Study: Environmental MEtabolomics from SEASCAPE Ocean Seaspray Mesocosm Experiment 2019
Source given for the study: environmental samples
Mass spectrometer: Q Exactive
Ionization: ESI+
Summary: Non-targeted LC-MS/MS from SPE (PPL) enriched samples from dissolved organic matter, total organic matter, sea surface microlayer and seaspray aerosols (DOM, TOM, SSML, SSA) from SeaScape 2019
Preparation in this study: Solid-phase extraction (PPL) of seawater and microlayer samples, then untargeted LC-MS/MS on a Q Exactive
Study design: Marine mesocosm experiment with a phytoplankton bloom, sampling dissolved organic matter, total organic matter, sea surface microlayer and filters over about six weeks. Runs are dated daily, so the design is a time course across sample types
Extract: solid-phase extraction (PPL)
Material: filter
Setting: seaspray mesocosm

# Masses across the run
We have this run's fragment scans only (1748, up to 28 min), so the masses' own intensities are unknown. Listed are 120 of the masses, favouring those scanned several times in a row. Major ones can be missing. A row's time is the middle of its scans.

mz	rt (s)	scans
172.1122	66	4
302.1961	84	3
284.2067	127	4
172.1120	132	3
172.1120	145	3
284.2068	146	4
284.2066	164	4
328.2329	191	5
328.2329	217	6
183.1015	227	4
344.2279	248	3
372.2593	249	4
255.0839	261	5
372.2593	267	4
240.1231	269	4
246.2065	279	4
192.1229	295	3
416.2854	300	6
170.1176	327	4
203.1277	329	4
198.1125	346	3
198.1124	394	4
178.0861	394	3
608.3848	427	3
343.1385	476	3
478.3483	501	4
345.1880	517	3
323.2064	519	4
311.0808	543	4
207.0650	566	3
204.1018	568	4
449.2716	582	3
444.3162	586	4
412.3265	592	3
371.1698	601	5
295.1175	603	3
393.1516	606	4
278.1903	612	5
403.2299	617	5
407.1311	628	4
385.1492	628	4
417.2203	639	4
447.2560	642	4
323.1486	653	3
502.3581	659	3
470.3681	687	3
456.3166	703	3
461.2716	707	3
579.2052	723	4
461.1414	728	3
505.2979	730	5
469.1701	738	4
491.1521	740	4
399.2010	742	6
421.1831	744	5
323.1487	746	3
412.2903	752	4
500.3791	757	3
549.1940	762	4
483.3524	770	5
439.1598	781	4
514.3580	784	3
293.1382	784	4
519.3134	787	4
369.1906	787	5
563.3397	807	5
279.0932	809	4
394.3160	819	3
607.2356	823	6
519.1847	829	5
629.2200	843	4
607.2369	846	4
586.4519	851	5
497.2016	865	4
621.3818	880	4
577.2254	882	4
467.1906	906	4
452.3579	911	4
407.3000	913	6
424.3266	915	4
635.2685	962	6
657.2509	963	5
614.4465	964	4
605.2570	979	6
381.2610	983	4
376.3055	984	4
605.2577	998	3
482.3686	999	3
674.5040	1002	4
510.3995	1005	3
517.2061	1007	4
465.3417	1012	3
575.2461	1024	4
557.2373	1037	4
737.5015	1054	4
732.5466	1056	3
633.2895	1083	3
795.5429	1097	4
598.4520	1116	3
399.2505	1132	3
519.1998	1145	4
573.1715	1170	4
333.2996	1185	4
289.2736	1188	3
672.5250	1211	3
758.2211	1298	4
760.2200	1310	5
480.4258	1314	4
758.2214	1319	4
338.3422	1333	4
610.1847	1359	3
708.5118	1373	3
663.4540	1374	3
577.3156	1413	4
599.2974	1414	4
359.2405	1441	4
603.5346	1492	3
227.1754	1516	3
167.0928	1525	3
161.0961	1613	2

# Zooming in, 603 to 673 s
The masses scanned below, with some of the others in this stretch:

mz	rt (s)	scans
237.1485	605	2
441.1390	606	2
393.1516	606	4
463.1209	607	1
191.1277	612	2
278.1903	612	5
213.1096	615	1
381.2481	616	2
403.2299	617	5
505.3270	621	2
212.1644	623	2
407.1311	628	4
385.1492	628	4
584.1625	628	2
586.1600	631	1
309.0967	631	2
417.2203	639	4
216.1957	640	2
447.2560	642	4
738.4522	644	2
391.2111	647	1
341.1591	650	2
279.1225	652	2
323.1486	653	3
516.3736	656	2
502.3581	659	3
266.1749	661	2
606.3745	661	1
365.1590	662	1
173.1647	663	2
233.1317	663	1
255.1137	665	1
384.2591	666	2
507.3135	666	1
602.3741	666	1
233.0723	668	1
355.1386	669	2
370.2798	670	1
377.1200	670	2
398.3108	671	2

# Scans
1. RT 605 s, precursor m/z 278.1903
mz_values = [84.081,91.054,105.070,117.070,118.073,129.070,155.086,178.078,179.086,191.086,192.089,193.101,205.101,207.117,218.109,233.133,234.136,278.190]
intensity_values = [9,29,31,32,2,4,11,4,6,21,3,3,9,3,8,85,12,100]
Amitriptyline, C20H23N, [M+H]+, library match (level 2). SMILES CN(C)CCC=C1c2ccccc2CCc2ccccc21.
Assigned peaks: 84.081 C5H10N+ | 91.054 C7H7+ benzyl/tropylium | 105.070 C8H9+ | 117.070 C9H9+ | 129.070 C10H9+ | 155.086 C12H11+ | 179.086 C14H11+ | 191.086 C15H11+ | 193.101 C15H13+ | 205.101 C16H13+ from *C=C1c2ccccc2CCc2ccccc21 | 207.117 C16H15+ from *C=C1c2ccccc2CCc2ccccc21 | 233.133 C18H17+ | 278.190 precursor

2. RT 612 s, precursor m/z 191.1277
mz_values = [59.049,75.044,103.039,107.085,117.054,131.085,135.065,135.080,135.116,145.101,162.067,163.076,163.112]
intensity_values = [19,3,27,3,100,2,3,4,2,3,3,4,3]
C9H19O4+; most likely C9H18O4 as [M+H]+. No structure assigned.
Assigned peaks: 59.049 C3H7O+ | 103.039 C4H7O3+ | 117.054 C5H9O3+

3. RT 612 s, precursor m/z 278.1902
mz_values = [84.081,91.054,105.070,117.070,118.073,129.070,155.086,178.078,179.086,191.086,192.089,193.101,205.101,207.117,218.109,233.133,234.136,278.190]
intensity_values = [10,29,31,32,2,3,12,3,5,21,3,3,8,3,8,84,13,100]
Level 2: Amitriptyline | C20H23N | [M+H]+ | CN(C)CCC=C1c2ccccc2CCc2ccccc21.
Assigned peaks: 84.081 C5H10N+ | 91.054 C7H7+ benzyl/tropylium | 105.070 C8H9+ | 117.070 C9H9+ | 129.070 C10H9+ | 155.086 C12H11+ | 179.086 C14H11+ | 191.086 C15H11+ | 193.101 C15H13+ | 205.101 C16H13+ from *C=C1c2ccccc2CCc2ccccc21 | 207.117 C16H15+ from *C=C1c2ccccc2CCc2ccccc21 | 233.133 C18H17+ | 278.190 precursor

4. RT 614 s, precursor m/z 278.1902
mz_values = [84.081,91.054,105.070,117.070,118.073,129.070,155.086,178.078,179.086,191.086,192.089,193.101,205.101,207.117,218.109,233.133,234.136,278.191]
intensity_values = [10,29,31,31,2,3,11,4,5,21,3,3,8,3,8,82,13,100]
Level 2: Amitriptyline | C20H23N | [M+H]+ | C1(=CCCN(C)C)c2ccccc2CCc2ccccc21.
Assigned peaks: 84.081 C5H10N+ | 91.054 C7H7+ benzyl/tropylium | 105.070 C8H9+ | 117.070 C9H9+ | 129.070 C10H9+ | 155.086 C12H11+ | 179.086 C14H11+ | 191.086 C15H11+ | 193.101 C15H13+ | 205.101 C16H13+ from *C=C1c2ccccc2CCc2ccccc21 | 207.117 C16H15+ from *C=C1c2ccccc2CCc2ccccc21 | 218.109 C17H14+• | 233.133 C18H17+ | 278.191 precursor

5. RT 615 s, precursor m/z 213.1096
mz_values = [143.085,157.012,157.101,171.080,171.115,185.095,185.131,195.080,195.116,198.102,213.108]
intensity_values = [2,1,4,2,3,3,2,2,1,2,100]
Comes out with scan 2, and together they fit one molecule, C9H18O4, as [M+H]+ there and [M+Na]+ here. That would make the ion C9H18NaO4+.

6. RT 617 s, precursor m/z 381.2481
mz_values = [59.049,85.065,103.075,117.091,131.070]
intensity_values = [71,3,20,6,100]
C18H37O8+; most likely C18H36O8 as [M+H]+. No structure assigned.
Chance of each structure for C18H36O8 [M+H]+: CC(O)COC(C)COC(C)COC(C)COC(C)COC(C)C(=O)O (in silico) (0.18) | CC(O)COC(C)COC(C)COC(C)C(=O)OC(C)COC(C)CO (0.05) | CC(O)COC(C)COC(C)COC(C)COC(C)COCCC(=O)O (0.03) | other (0.74)
Assigned peaks: 59.049 C3H7O+ | 103.075 C5H11O2+ | 117.091 C6H13O2+ | 131.070 C6H11O3+

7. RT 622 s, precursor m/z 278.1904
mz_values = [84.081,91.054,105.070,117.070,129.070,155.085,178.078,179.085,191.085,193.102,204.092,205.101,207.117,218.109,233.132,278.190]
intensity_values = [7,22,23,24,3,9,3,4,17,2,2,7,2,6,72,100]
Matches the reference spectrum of Amitriptyline. Formula C20H23N, ion [M+H]+, structure C(CCN(C)C)=C1c2ccccc2CCc2ccccc21. A positional isomer or stereoisomer could give the same spectrum.
Assigned peaks: 84.081 C5H10N+ | 91.054 C7H7+ benzyl/tropylium | 105.070 C8H9+ | 117.070 C9H9+ | 129.070 C10H9+ | 155.085 C12H11+ | 179.085 C14H11+ | 191.085 C15H11+ | 193.102 C15H13+ | 205.101 C16H13+ from *C=C1c2ccccc2CCc2ccccc21 | 207.117 C16H15+ from *C=C1c2ccccc2CCc2ccccc21 | 233.132 C18H17+ | 278.190 precursor

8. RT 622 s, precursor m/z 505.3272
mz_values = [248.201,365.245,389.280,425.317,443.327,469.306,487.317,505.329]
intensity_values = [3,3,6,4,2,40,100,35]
Composition C28H45N2O6+; not identified further.
Assigned peaks: 389.280 C23H37N2O3+ | 469.306 C28H41N2O4+ | 487.317 C28H43N2O5+ | 505.329 precursor

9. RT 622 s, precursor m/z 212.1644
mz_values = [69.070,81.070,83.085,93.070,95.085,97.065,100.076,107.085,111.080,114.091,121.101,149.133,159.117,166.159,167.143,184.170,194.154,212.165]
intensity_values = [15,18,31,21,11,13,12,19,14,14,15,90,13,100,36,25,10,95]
Composition C12H22NO2+; not identified further.
Chance of each structure: azacyclotridecane-2,13-dione, O=C1CCCCCCCCCCC(=O)N1 as [M+H]+ (0.16) | 12-amino-12-oxododecanoic acid, NC(=O)CCCCCCCCCCC(=O)O as [M+H-H2O]+ (in silico) (0.09) | other (0.75)
Assigned peaks: 69.070 C5H9+ | 81.070 C6H9+ | 83.085 C6H11+ | 93.070 C7H9+ | 95.085 C7H11+ | 97.065 C6H9O+ | 100.076 C5H10NO+ | 107.085 C8H11+ | 111.080 C7H11O+ | 114.091 C6H12NO+ | 121.101 C9H13+ | 149.133 C11H17+ | 159.117 C12H15+ | 166.159 C11H20N+ | 167.143 C11H19O+ | 184.170 C11H22NO+ | 194.154 C12H20NO+ | 212.165 precursor

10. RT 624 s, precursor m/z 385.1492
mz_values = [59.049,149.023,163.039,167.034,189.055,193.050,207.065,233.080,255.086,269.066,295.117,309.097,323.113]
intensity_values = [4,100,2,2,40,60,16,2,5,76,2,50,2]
C18H25O9+; most likely C18H24O9 as [M+H]+. No structure assigned.
Assigned peaks: 149.023 C8H5O3+ | 189.055 C11H9O3+ | 193.050 C10H9O4+ | 207.065 C11H11O4+ | 255.086 C12H15O6+ | 269.066 C12H13O7+ | 309.097 C15H17O7+

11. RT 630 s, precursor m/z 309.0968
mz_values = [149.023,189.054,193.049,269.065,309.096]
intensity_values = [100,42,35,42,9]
Composition C15H17O7+; not identified further.
Assigned peaks: 149.023 C8H5O3+ | 189.054 C11H9O3+ | 193.049 C10H9O4+ | 269.065 C12H13O7+ | 309.096 precursor

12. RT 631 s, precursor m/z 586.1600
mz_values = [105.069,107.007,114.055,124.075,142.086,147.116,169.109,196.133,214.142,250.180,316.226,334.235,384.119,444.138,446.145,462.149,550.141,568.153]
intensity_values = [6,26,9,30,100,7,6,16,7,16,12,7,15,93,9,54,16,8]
Low-mass fragments fit 142.086 C7H12NO2+, 124.075 C7H10NO+, 114.055 C5H8NO2+.

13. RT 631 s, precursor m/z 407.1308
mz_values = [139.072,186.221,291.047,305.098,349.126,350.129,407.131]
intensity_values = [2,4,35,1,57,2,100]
Comes out with scan 10, and the two masses fit one molecule, C18H24O9, as [M+H]+ there and [M+Na]+ here. So this ion is probably C18H24NaO9+.
Assigned peaks: 291.047 C12H12NaO7+ | 349.126 C16H22NaO7+ | 407.131 precursor

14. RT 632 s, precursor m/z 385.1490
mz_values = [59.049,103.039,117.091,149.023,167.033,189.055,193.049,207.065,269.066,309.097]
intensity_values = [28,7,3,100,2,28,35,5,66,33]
C18H25O9+; most likely C18H24O9 as [M+H]+. No structure assigned.
Assigned peaks: 59.049 C3H7O+ | 103.039 C4H7O3+ | 149.023 C8H5O3+ | 189.055 C11H9O3+ | 193.049 C10H9O4+ | 207.065 C11H11O4+ | 269.066 C12H13O7+ | 309.097 C15H17O7+

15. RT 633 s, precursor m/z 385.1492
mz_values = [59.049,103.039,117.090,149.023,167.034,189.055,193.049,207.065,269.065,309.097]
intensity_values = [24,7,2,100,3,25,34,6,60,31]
C18H25O9+; most likely C18H24O9 as [M+H]+. No structure assigned.
Assigned peaks: 59.049 C3H7O+ | 103.039 C4H7O3+ | 149.023 C8H5O3+ | 189.055 C11H9O3+ | 193.049 C10H9O4+ | 207.065 C11H11O4+ | 269.065 C12H13O7+ | 309.097 C15H17O7+

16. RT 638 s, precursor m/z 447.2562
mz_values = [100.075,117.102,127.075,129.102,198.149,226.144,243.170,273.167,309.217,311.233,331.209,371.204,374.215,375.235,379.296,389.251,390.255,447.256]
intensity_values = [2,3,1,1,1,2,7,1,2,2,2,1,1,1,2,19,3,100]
C20H40NaO9+; most likely C20H40O9 as [M+Na]+. No structure assigned.
Chance of each structure for C20H40O9 [M+Na]+: CC(O)COC(C)COC(C)COC(C)COC(C)COC(C)COCC(=O)O (in silico) (0.05) | CC(CO)OCC(C)OCC(C)OCC(C)OCC(C)OCC(C)OCC(=O)O (in silico) (0.05) | O=C(O)COCCCOCCCOCCCOCCCOCCCOCCCO (in silico) (0.03) | other (0.87)
Assigned peaks: 127.075 C7H11O2+ | 273.167 C12H26NaO5+ | 331.209 C15H32NaO6+ | 371.204 C17H32NaO7+ | 375.235 C17H36NaO7+ | 389.251 C18H38NaO7+ | 447.256 precursor

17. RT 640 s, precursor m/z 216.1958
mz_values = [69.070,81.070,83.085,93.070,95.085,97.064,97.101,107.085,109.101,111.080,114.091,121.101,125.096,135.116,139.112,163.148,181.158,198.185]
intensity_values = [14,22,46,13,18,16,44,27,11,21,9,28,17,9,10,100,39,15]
Composition C12H26NO2+; not identified further. Likely class: Fatty Acyls.
Assigned peaks: 69.070 C5H9+ | 81.070 C6H9+ | 83.085 C6H11+ | 93.070 C7H9+ | 95.085 C7H11+ | 97.064 C6H9O+ | 97.101 C7H13+ | 107.085 C8H11+ | 109.101 C8H13+ | 111.080 C7H11O+ | 114.091 C6H12NO+ | 121.101 C9H13+ | 135.116 C10H15+ | 139.112 C9H15O+ | 163.148 C12H19+ | 181.158 C12H21O+ | 198.185 C12H24NO+

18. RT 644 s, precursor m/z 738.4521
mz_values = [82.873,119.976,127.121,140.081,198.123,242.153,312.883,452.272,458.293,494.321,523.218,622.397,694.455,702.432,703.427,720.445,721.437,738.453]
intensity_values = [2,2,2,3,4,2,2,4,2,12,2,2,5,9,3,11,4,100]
Precursor loses 2 H2O to 702.432. Low-mass fragments fit 140.081 C6H10N3O+.

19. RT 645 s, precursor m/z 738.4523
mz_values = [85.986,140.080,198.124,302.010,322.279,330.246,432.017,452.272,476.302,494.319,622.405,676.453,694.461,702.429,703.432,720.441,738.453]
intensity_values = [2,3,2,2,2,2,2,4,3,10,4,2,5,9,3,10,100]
Formula C40H57F2N7O4 ([M+H]+), rings plus double bonds: 15. No structure assigned.
Assigned peaks: 198.124 C9H16N3O2+ | 330.246 C16H30F2N5+ | 494.319 C27H42F2N3O3+ | 676.453 C38H58N7O4+ | 694.461 C39H58F2N7O2+ | 702.429 C40H54F2N7O2+ | 720.441 C40H56F2N7O3+ | 738.453 precursor

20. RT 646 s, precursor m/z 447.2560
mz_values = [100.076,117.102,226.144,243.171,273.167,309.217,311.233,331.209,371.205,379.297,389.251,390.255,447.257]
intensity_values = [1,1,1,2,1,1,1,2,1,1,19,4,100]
C20H40NaO9+; most likely C20H40O9 as [M+Na]+. No structure assigned.
Chance of each structure for C20H40O9 [M+Na]+: CC(O)COC(C)COC(C)COC(C)COC(C)COC(C)COCC(=O)O (in silico) (0.05) | CC(CO)OCC(C)OCC(C)OCC(C)OCC(C)OCC(C)OCC(=O)O (in silico) (0.05) | O=C(O)COCCCOCCCOCCCOCCCOCCCOCCCO (in silico) (0.03) | other (0.87)
Assigned peaks: 273.167 C12H26NaO5+ | 331.209 C15H32NaO6+ | 389.251 C18H38NaO7+ | 447.257 precursor

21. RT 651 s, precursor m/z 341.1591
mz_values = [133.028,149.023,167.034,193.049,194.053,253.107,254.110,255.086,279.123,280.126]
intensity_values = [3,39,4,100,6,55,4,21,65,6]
C17H25O7+; most likely C17H24O7 as [M+H]+. No structure assigned.
Assigned peaks: 149.023 C8H5O3+ | 167.034 C8H7O4+ | 193.049 C10H9O4+ | 253.107 C13H17O5+ | 255.086 C12H15O6+ | 279.123 C15H19O5+

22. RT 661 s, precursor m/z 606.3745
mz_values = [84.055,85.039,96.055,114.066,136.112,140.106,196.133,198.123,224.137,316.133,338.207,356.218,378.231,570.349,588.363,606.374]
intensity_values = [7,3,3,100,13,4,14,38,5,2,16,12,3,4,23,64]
Ion formula probably C32H52N3O8+.
Assigned peaks: 84.055 C3H6N3+ | 114.066 C4H8N3O+ | 136.112 C9H14N+ | 196.133 C11H18NO2+ | 198.123 C9H16N3O2+ | 338.207 C17H28N3O4+ | 356.218 C17H30N3O5+ | 588.363 C32H50N3O7+ | 606.374 precursor

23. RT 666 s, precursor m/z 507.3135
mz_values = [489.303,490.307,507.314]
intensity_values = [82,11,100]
Ion formula probably C23H48NaO10+. Another ion of the same compound would help confirm this.
Assigned peaks: 489.303 C23H46NaO9+ | 507.314 precursor

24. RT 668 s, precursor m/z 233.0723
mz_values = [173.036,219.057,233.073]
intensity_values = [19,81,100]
Likely [methoxy(phenyl)phosphoryl]benzene, COP(=O)(c1ccccc1)c1ccccc1 (C13H13O2P, [M+H]+).
Chance of each structure for C13H13O2P [M+H]+: [methoxy(phenyl)phosphoryl]benzene, COP(=O)(c1ccccc1)c1ccccc1 (0.71) | other (0.29)
Assigned peaks: 219.057 C12H12O2P+ | 233.073 precursor

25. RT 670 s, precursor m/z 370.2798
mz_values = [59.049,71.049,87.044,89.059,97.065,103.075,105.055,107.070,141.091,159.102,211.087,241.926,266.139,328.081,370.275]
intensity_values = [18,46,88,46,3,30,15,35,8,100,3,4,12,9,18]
C17H40NO7+; most likely C17H36O7 as [M+NH4]+. No structure assigned.
Assigned peaks: 59.049 C3H7O+ | 71.049 C4H7O+ | 87.044 C4H7O2+ | 89.059 C4H9O2+ | 103.075 C5H11O2+ | 105.055 C4H9O3+ | 107.070 C4H11O3+ | 141.091 C8H13O2+ | 159.102 C8H15O3+

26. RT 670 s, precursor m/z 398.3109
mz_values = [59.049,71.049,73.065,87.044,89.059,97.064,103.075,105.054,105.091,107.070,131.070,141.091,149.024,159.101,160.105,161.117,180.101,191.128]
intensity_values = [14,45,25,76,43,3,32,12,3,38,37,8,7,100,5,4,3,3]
Ion formula probably C19H44NO7+.
Assigned peaks: 59.049 C3H7O+ | 71.049 C4H7O+ | 73.065 C4H9O+ | 87.044 C4H7O2+ | 89.059 C4H9O2+ | 103.075 C5H11O2+ | 105.054 C4H9O3+ | 107.070 C4H11O3+ | 131.070 C6H11O3+ | 141.091 C8H13O2+ | 159.101 C8H15O3+

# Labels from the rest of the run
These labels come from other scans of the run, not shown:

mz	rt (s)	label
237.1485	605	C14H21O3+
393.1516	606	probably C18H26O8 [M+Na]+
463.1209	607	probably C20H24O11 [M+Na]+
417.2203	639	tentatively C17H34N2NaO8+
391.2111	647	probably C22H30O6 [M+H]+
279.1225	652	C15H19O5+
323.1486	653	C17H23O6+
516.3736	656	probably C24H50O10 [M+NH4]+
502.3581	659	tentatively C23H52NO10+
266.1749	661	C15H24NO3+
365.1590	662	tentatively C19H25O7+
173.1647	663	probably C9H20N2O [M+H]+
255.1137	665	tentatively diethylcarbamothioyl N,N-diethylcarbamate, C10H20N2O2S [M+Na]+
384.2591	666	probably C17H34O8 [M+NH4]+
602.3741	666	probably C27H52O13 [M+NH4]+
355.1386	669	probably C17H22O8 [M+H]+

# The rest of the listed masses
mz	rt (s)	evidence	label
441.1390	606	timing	probably [M+H]+ of the molecule that gives 463.1209 (C20H24O11)
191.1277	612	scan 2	probably C9H18O4 [M+H]+
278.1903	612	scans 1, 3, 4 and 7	putatively Amitriptyline, C20H23N [M+H]+
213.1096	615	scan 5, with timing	probably [M+Na]+ of the molecule that gives 191.1277 (C9H18O4)
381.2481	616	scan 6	probably C18H36O8 [M+H]+
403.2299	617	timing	probably [M+Na]+ of the molecule that gives 381.2481 (C18H36O8)
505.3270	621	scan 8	C28H45N2O6+
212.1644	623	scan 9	C12H22NO2+
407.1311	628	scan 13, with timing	probably [M+Na]+ of the molecule that gives 385.1492 (C18H24O9)
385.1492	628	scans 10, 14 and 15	probably C18H24O9 [M+H]+
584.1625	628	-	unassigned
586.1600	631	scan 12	unassigned
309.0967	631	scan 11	C15H17O7+
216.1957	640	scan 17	C12H26NO2+
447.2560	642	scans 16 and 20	probably C20H40O9 [M+Na]+
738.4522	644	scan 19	probably C40H57F2N7O4 [M+H]+
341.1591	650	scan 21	probably C17H24O7 [M+H]+
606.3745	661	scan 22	tentatively C32H52N3O8+
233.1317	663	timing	probably [M+H]+ of the molecule that gives 255.1137 (tentatively diethylcarbamothioyl N,N-diethylcarbamate)
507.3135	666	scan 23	tentatively C23H48NaO10+
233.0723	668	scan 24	likely [methoxy(phenyl)phosphoryl]benzene, C13H13O2P [M+H]+, usually a lab contaminant
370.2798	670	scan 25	probably C17H36O7 [M+NH4]+
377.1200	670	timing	probably [M+Na]+ of the molecule that gives 355.1386 (C17H22O8)
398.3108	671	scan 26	tentatively C19H44NO7+

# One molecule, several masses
- At 607 s, 2 masses probably come from one molecule, C20H24O11: 463.1209 [M+Na]+ and 441.1390 [M+H]+.
- At 612 s, 2 masses probably come from one molecule, C9H18O4: 191.1277 [M+H]+ and 213.1096 [M+Na]+.
- At 616 s, 2 masses probably come from one molecule, C18H36O8: 381.2481 [M+H]+ and 403.2299 [M+Na]+.
- At 628 s, 2 masses probably come from one molecule, C18H24O9: 385.1492 [M+H]+ and 407.1311 [M+Na]+.
- At 665 s, 2 masses probably come from one molecule, tentatively diethylcarbamothioyl N,N-diethylcarbamate (C10H20N2O2S): 255.1137 [M+Na]+ and 233.1317 [M+H]+.
- At 669 s, 2 masses probably come from one molecule, C17H22O8: 355.1386 [M+H]+ and 377.1200 [M+Na]+.